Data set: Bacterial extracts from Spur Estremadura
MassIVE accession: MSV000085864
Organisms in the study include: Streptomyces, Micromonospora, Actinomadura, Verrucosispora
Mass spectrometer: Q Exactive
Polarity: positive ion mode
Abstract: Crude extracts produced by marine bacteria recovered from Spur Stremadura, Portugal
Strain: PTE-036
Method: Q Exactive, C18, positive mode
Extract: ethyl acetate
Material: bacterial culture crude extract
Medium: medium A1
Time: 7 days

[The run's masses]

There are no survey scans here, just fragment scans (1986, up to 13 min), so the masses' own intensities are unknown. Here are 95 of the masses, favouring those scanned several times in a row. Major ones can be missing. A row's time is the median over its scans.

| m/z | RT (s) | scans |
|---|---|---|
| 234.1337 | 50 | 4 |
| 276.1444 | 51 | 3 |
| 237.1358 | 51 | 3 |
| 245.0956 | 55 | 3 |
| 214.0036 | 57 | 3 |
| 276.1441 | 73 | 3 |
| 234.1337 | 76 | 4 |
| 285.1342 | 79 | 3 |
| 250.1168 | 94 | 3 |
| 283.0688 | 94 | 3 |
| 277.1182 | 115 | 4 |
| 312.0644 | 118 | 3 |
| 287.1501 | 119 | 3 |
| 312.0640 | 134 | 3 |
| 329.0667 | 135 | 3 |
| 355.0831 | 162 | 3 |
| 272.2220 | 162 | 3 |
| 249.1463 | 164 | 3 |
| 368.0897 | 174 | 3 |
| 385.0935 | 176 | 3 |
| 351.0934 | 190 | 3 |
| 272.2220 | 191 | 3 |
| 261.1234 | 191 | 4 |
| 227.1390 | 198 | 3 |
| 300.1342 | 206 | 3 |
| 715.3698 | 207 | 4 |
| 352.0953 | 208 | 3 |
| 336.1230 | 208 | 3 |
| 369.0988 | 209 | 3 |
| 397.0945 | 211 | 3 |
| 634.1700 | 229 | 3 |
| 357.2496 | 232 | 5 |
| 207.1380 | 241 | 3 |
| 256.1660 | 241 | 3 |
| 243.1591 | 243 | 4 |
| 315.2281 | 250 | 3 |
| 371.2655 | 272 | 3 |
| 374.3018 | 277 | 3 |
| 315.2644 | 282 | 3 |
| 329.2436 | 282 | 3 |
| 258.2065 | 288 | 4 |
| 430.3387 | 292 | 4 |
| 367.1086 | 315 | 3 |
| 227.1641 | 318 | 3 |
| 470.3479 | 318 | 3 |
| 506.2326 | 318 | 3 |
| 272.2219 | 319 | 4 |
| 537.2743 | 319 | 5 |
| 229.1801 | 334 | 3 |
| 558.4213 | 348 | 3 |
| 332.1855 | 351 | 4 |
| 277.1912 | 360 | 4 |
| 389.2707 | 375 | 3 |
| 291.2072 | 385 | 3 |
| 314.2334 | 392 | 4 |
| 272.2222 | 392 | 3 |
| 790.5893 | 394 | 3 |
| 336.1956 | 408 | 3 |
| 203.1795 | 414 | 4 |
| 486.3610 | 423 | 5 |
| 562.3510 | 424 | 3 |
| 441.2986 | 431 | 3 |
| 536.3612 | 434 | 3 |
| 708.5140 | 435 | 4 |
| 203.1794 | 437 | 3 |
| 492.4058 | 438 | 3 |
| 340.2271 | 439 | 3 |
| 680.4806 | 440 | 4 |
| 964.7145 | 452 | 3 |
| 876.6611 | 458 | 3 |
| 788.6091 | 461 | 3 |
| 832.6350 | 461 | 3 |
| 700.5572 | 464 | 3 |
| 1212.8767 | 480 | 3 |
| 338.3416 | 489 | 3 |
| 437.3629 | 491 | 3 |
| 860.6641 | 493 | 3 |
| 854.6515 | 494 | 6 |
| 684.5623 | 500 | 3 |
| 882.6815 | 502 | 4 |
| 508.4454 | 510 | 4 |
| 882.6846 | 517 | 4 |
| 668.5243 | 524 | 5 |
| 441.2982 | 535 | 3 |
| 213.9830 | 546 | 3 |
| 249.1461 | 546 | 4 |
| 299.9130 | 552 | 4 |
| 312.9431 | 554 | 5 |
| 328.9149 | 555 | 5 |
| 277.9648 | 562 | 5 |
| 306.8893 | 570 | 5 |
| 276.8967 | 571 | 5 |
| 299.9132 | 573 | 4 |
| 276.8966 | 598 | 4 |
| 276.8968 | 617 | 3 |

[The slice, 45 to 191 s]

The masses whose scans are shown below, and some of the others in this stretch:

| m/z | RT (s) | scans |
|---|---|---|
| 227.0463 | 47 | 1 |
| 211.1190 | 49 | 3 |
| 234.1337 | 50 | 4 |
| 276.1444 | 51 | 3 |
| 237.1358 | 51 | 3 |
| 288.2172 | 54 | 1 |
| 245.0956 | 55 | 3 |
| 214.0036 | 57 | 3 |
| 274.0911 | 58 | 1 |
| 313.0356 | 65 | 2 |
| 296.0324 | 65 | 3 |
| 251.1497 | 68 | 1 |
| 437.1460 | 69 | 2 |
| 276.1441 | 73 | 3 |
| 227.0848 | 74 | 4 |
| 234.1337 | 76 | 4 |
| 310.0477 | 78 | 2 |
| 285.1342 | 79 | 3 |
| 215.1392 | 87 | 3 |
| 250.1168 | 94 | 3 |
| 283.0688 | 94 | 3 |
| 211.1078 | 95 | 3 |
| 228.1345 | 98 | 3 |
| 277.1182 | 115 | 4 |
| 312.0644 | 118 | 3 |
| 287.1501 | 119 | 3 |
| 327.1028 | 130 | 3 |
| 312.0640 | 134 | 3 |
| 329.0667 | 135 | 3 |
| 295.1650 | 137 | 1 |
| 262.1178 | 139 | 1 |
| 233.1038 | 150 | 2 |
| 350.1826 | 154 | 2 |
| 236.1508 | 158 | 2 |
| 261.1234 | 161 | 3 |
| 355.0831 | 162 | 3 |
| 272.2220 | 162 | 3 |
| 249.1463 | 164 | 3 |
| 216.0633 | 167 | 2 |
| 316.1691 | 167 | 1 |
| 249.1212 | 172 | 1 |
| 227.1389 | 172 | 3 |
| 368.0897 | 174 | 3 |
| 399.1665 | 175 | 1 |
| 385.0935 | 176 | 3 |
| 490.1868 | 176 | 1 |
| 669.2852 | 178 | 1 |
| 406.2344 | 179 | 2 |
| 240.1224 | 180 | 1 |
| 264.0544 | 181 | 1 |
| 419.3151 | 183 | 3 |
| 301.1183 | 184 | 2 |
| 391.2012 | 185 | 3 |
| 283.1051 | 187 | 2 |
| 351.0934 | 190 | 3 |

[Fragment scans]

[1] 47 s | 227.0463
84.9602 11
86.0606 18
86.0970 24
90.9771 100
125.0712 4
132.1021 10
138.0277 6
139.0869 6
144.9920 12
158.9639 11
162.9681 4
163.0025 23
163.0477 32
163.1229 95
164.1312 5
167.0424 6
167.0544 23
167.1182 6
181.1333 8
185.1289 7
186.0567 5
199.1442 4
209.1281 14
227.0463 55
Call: Formula: undetermined. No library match.

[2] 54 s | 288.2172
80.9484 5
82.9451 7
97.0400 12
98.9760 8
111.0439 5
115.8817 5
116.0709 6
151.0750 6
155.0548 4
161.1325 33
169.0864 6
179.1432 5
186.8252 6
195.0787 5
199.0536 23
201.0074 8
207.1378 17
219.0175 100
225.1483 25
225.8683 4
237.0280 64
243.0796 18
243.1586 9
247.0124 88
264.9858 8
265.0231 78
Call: Ion C15H30NO4+, likely [M+NH4]+ of C15H26O4; structure open. Much of the strong signal is not assigned to this ion.

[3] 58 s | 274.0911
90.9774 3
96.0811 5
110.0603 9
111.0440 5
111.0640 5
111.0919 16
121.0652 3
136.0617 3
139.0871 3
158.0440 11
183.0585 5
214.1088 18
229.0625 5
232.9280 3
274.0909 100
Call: Best ion formula, uncertain: C10H13N5NaO3+. Another ion of the same compound would help confirm this. Confidence 0.70.
Peaks:
96.0811 C6H10N+
110.0603 C6H8NO+
111.0440 C6H7O2+
111.0919 C6H11N2+
136.0617 C5H6N5+
139.0871 C7H11N2O+
158.0440 C5H5N5Na+
274.0909 precursor

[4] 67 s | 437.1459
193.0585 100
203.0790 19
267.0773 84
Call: Tentative formulas, best first: C22H21N4O6+ 0.28. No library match.

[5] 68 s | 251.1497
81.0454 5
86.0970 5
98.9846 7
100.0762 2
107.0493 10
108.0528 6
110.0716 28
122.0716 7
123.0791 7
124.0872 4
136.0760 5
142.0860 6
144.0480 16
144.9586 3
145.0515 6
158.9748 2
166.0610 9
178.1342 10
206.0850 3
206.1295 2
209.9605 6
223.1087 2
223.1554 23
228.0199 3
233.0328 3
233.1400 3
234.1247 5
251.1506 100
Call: Best ion formula, uncertain: C12H19N4O2+. Confidence 0.51.
Peaks:
81.0454 C4H5N2+
86.0970 C5H12N+
100.0762 C5H10NO+
107.0493 C7H7O+
110.0716 C5H8N3+
122.0716 C6H8N3+
123.0791 C6H9N3+•
124.0872 C6H10N3+
136.0760 C8H10NO+
142.0860 C7H12NO2+
166.0610 C7H8N3O2+ (loss of C5H11N)
178.1342 C10H16N3+ (loss of C2H3NO2)
206.1295 C11H16N3O+ (loss of CH3NO)
223.1554 C11H19N4O+ (loss of CO)
233.1400 C12H17N4O+ (loss of H2O)
234.1247 C12H16N3O2+ (loss of NH3)
251.1506 precursor
Candidates for C12H18N4O2 [M+H]+, with the chance of each:
CC(=CCCO)N(C=O)Cc1cnc(C)nc1N: 20%
Cyclo(histidyl-leucyl), CC(C)CC1NC(=O)C(Cc2cnc[nH]2)NC1=O: 12%
something else: 68%

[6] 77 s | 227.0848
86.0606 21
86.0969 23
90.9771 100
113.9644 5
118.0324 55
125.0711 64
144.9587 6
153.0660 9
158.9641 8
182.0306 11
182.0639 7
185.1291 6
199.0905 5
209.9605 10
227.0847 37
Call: Best ion formula, uncertain: C10H15N2O2S+. Another ion of the same compound would help confirm this. Confidence 0.75.
Peaks:
86.0606 C4H8NO+
86.0969 C5H12N+
113.9644 C3NO2S+
118.0324 C4H8NOS+
125.0711 C6H9N2O+
153.0660 C7H9N2O2+ (loss of C3H6S)
182.0639 C9H12NOS+ (loss of CH3NO)
199.0905 C9H15N2OS+ (loss of CO)
227.0847 precursor

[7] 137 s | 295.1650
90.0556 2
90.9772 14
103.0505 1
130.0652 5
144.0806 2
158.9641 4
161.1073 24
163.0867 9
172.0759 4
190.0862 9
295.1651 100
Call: Low-mass fragments fit 161.1073 C10H13N2+, 144.0806 C10H10N+, 130.0652 C9H8N+, 90.0556 C3H8NO2+. Commonly read as 130.0652 (indole methylene), though other structures fit. Formula: undetermined. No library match.

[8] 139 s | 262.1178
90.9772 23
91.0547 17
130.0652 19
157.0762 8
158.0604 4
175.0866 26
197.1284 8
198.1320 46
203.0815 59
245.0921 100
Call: Ion C13H16N3O3+, likely [M+H]+ of C13H15N3O3; structure open. Confidence 0.83.
Peaks:
91.0547 C7H7+
130.0652 C9H8N+
157.0762 C10H9N2+
158.0604 C10H8NO+
175.0866 C10H11N2O+ (loss of C3H5NO2)
203.0815 C11H11N2O2+ (loss of C2H5NO)
245.0921 C13H13N2O3+ (loss of NH3)
Candidates for C13H15N3O3 [M+H]+, with the chance of each:
2-[(2S,5S)-5-benzyl-3,6-dioxopiperazin-2-yl]acetamide, NC(=O)CC1NC(=O)C(Cc2ccccc2)NC1=O (in silico): 21%
something else: 79%

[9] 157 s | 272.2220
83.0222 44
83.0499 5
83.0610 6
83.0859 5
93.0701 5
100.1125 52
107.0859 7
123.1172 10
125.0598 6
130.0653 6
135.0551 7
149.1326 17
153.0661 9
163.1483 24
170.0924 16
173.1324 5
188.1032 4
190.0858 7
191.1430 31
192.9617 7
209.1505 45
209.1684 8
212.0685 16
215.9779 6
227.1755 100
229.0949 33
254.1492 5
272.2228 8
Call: Composition C15H30NO3+; not identified further.

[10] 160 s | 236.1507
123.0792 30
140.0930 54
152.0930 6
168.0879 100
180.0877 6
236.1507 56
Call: Losses from the precursor: C5H8 to 168.0879. Tentative formulas, best first: C11H18N5O+ 0.80. Assuming C11H18N5O+: assigned product ions: 180.0877 C7H10N5O+, 168.0879 C6H10N5O+, 152.0930 C6H10N5+, 140.0930 C5H10N5+. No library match.

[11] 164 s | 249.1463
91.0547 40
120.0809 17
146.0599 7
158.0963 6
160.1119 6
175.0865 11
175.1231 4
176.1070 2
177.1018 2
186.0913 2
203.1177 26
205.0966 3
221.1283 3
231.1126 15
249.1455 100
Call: Formula: undetermined. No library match.

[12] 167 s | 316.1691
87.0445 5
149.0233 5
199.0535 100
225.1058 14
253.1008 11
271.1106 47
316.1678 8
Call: Losses from the precursor: C2H7N to 271.1106, C3H9NO2 to 225.1058. Tentative formulas, best first: C14H26N3O3S+ 0.52. Top candidate: [M+H]+ of C14H25N3O3S. Assuming C14H26N3O3S+: fragment formulas: 271.1106 C12H19N2O3S+, 253.1008 C12H17N2O2S+, 225.1058 C11H17N2OS+, 199.0535 C8H11N2O2S+, 149.0233 C8H5O3+, 87.0445 C4H7O2+. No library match.

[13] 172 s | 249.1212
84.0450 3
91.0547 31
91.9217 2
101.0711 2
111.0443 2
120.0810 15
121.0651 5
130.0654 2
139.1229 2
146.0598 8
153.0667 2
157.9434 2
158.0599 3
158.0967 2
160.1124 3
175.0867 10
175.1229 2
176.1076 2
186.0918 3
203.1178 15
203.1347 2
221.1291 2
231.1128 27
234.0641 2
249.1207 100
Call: Ion C11H18N2NaO3+, likely [M+Na]+ of C11H18N2O3; structure open. Confidence 0.85. Likely class: Carboxylic acids and derivatives. Another ion of the same compound would help confirm this.
Peaks:
84.0450 C4H6NO+
91.0547 C7H7+
101.0711 C4H9N2O+
111.0443 C6H7O2+
120.0810 C8H10N+
121.0651 C8H9O+
130.0654 C9H8N+
139.1229 C8H15N2+
146.0598 C9H8NO+
158.0599 C10H8NO+
158.0967 C11H12N+
160.1124 C11H14N+
175.0867 C10H11N2O+
175.1229 C11H15N2+
176.1076 C11H14NO+
249.1207 precursor

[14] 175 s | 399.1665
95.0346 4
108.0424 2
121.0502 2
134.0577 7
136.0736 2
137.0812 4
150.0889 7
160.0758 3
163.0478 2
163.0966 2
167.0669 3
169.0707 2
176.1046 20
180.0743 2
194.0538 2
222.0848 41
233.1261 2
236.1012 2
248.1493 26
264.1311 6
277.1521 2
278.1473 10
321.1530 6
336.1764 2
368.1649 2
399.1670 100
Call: Low-mass fragments fit 137.0812 C5H13O4+. Tentative formulas, best first: C18H28N2O6P+ 0.17. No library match.

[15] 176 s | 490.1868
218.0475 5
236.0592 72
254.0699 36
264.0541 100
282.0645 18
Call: Tentative formulas, best first: C23H33NNaO7S+ 0.29. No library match.

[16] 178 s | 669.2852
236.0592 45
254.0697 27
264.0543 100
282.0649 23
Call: Formula: undetermined. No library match.

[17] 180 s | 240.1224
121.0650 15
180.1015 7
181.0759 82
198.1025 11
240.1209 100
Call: Composition C11H15N5Na+; not identified further. Another ion of the same compound would help confirm this. Much of the strong signal is not assigned to this ion.

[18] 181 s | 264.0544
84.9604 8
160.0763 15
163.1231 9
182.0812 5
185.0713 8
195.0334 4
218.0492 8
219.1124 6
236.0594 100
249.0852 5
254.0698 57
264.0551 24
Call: Likely metal adduct ion. Confidence 0.55.

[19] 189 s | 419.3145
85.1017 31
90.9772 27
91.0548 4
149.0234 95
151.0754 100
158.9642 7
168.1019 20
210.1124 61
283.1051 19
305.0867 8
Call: Ion C26H43O4+, likely [M+H]+ of C26H42O4; structure open. Confidence 0.94. Likely class: Benzene and substituted derivatives.
Peaks:
85.1017 C6H13+
91.0548 C7H7+
149.0234 C8H5O3+
151.0754 C9H11O2+
Candidates for C26H42O4 [M+H]+, with the chance of each:
Diisononyl phthalate, CC(C)CCCCCCOC(=O)c1ccccc1C(=O)OCCCCCCC(C)C: 17%
Bis(3,5,5-trimethylhexyl) phthalate, CC(CCOC(=O)c1ccccc1C(=O)OCCC(C)CC(C)(C)C)CC(C)(C)C: 6%
Dinonyl phthalate, CCCCCCCCCOC(=O)c1ccccc1C(=O)OCCCCCCCCC: 5%
something else: 72%

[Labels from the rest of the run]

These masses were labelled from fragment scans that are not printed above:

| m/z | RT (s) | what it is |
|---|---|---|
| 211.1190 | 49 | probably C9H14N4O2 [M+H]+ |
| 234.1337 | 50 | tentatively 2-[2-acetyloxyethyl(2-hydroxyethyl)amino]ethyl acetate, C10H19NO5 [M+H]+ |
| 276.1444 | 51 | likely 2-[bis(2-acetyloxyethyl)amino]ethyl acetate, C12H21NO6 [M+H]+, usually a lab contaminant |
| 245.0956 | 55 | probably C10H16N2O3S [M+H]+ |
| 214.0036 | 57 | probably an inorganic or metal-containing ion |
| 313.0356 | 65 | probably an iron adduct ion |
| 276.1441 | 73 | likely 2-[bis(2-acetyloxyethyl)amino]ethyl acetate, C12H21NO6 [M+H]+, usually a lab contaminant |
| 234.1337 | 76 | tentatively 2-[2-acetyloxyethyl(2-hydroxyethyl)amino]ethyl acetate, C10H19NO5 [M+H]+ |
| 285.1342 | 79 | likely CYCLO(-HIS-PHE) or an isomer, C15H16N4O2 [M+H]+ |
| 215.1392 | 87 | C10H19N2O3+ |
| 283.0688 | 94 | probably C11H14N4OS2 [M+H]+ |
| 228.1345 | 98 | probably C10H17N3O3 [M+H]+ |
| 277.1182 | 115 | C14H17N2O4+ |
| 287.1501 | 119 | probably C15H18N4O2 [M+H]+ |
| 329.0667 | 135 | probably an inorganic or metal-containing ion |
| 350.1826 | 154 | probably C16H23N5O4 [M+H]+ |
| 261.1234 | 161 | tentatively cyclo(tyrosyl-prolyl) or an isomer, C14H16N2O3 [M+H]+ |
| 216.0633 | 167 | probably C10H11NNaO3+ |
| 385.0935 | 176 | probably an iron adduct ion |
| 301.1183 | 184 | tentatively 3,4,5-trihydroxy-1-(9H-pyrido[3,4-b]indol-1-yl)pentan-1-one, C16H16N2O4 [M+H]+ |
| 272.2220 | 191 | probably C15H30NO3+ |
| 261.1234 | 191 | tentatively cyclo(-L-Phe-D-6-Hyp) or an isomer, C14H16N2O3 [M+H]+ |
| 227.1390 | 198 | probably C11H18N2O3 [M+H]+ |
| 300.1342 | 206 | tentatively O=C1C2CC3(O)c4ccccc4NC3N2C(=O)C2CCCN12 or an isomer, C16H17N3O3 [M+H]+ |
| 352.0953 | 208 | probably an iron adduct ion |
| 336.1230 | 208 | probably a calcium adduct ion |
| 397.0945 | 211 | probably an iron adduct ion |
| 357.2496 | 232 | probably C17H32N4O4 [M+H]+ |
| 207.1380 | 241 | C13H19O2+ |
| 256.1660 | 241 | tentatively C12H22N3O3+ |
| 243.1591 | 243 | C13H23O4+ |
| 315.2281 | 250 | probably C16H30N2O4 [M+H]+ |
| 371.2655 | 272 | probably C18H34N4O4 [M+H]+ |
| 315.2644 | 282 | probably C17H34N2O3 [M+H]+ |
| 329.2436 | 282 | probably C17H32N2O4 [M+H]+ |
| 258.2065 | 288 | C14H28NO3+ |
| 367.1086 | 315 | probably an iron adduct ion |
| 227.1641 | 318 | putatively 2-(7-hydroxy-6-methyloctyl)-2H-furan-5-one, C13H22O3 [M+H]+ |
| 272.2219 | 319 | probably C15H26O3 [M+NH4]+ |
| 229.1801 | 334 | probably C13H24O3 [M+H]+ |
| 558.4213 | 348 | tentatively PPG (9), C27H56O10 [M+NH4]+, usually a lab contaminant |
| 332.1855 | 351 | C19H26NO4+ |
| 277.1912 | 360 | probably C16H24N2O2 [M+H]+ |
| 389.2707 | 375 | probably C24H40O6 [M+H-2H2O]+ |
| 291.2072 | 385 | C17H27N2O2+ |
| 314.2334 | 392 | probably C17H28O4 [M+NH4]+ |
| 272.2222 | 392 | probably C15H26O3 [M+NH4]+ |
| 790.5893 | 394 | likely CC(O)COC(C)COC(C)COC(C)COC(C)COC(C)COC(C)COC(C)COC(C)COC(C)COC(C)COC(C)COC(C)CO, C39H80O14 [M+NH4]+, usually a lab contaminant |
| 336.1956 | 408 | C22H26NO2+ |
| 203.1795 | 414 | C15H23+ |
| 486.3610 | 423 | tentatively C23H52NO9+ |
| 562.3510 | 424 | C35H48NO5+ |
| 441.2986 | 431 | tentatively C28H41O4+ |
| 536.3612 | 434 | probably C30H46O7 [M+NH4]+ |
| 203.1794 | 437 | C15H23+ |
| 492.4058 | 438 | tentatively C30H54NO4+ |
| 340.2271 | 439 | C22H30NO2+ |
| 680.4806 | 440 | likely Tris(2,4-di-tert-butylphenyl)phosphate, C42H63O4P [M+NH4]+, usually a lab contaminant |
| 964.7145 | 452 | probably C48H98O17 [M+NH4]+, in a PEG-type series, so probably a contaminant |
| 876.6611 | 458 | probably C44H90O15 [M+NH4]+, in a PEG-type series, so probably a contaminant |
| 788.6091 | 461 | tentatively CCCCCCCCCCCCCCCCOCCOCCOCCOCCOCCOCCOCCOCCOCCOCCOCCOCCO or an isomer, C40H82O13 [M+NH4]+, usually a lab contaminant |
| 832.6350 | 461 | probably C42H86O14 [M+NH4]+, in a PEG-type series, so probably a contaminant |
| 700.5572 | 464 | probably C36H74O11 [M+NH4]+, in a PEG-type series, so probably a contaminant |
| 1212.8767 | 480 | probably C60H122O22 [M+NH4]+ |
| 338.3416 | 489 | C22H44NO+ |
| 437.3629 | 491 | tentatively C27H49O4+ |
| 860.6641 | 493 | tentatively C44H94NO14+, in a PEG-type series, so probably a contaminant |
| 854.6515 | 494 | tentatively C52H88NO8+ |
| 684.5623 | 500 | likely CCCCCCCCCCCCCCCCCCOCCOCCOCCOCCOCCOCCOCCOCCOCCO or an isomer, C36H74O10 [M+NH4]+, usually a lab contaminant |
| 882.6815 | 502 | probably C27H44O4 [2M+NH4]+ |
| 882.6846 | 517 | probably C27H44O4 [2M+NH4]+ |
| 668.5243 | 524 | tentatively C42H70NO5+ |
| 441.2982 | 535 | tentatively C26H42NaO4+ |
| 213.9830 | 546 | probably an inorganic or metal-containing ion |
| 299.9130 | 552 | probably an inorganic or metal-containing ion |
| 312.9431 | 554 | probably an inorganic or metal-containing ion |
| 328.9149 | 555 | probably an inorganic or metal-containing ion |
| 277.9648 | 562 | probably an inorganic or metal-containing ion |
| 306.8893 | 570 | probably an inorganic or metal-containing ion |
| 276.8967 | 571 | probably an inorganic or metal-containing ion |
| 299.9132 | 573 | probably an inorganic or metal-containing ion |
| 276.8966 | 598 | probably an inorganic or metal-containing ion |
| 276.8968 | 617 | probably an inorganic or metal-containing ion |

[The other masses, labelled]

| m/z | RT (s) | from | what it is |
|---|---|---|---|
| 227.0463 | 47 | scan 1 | unassigned |
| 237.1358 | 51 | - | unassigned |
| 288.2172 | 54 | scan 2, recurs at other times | probably C15H26O4 [M+NH4]+ (the spectrum may be mixed) (perhaps background, or a peak's tail) |
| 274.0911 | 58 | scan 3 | tentatively C10H13N5NaO3+ |
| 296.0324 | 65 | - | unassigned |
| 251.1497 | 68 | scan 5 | tentatively C12H19N4O2+ |
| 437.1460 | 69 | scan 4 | unassigned |
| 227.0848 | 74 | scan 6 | tentatively C10H15N2O2S+ |
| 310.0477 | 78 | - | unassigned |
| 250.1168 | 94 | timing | probably [M+Na]+ of the molecule that gives 228.1345 (C10H17N3O3) |
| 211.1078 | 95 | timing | probably [M+H-NH3]+ of the molecule that gives 228.1345 (C10H17N3O3) |
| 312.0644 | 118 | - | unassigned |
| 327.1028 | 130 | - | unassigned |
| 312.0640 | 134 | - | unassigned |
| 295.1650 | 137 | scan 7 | unassigned |
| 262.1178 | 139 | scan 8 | probably C13H15N3O3 [M+H]+ |
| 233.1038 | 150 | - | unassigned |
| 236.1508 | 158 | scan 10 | unassigned |
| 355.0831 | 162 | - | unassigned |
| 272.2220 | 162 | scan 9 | probably C15H30NO3+ |
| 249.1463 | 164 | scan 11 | unassigned |
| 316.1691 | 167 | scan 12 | unassigned |
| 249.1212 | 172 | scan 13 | probably C11H18N2O3 [M+Na]+ |
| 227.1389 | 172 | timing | probably [M+H]+ of the molecule that gives 249.1212 (C11H18N2O3) |
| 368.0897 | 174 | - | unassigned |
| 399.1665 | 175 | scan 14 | unassigned |
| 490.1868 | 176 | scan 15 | unassigned |
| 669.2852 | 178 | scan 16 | unassigned |
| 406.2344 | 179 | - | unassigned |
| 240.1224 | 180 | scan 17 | probably C11H15N5Na+ (the spectrum may be mixed) |
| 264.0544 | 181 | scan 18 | probably a metal adduct ion |
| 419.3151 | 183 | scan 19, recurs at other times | probably C26H42O4 [M+H]+ (perhaps background, or a peak's tail) |
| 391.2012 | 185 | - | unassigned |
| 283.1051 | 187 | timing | probably [M+Na]+ of the molecule that gives 261.1234 (tentatively cyclo(-L-Phe-D-6-Hyp) or an isomer) |
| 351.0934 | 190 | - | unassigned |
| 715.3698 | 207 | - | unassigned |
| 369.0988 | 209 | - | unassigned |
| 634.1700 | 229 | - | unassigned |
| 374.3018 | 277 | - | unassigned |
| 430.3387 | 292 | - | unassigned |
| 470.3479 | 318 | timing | probably [2M+NH4]+ of the molecule that gives 227.1641 (putatively 2-(7-hydroxy-6-methyloctyl)-2H-furan-5-one) |
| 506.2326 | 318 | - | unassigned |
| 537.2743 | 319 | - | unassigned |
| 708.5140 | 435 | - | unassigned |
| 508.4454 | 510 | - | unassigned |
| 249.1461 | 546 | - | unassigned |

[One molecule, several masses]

- At 98 s, 3 masses probably come from one molecule, C10H17N3O3: 228.1345 [M+H]+, 250.1168 [M+Na]+ and 211.1078 [M+H-NH3]+.
- At 172 s, 2 masses probably come from one molecule, C11H18N2O3: 249.1212 [M+Na]+ and 227.1389 [M+H]+.
- At 191 s, 2 masses probably come from one molecule, tentatively cyclo(-L-Phe-D-6-Hyp) or an isomer (C14H16N2O3): 261.1234 [M+H]+ and 283.1051 [M+Na]+.
- At 318 s, 2 masses probably come from one molecule, putatively 2-(7-hydroxy-6-methyloctyl)-2H-furan-5-one (C13H22O3): 227.1641 [M+H]+ and 470.3479 [2M+NH4]+.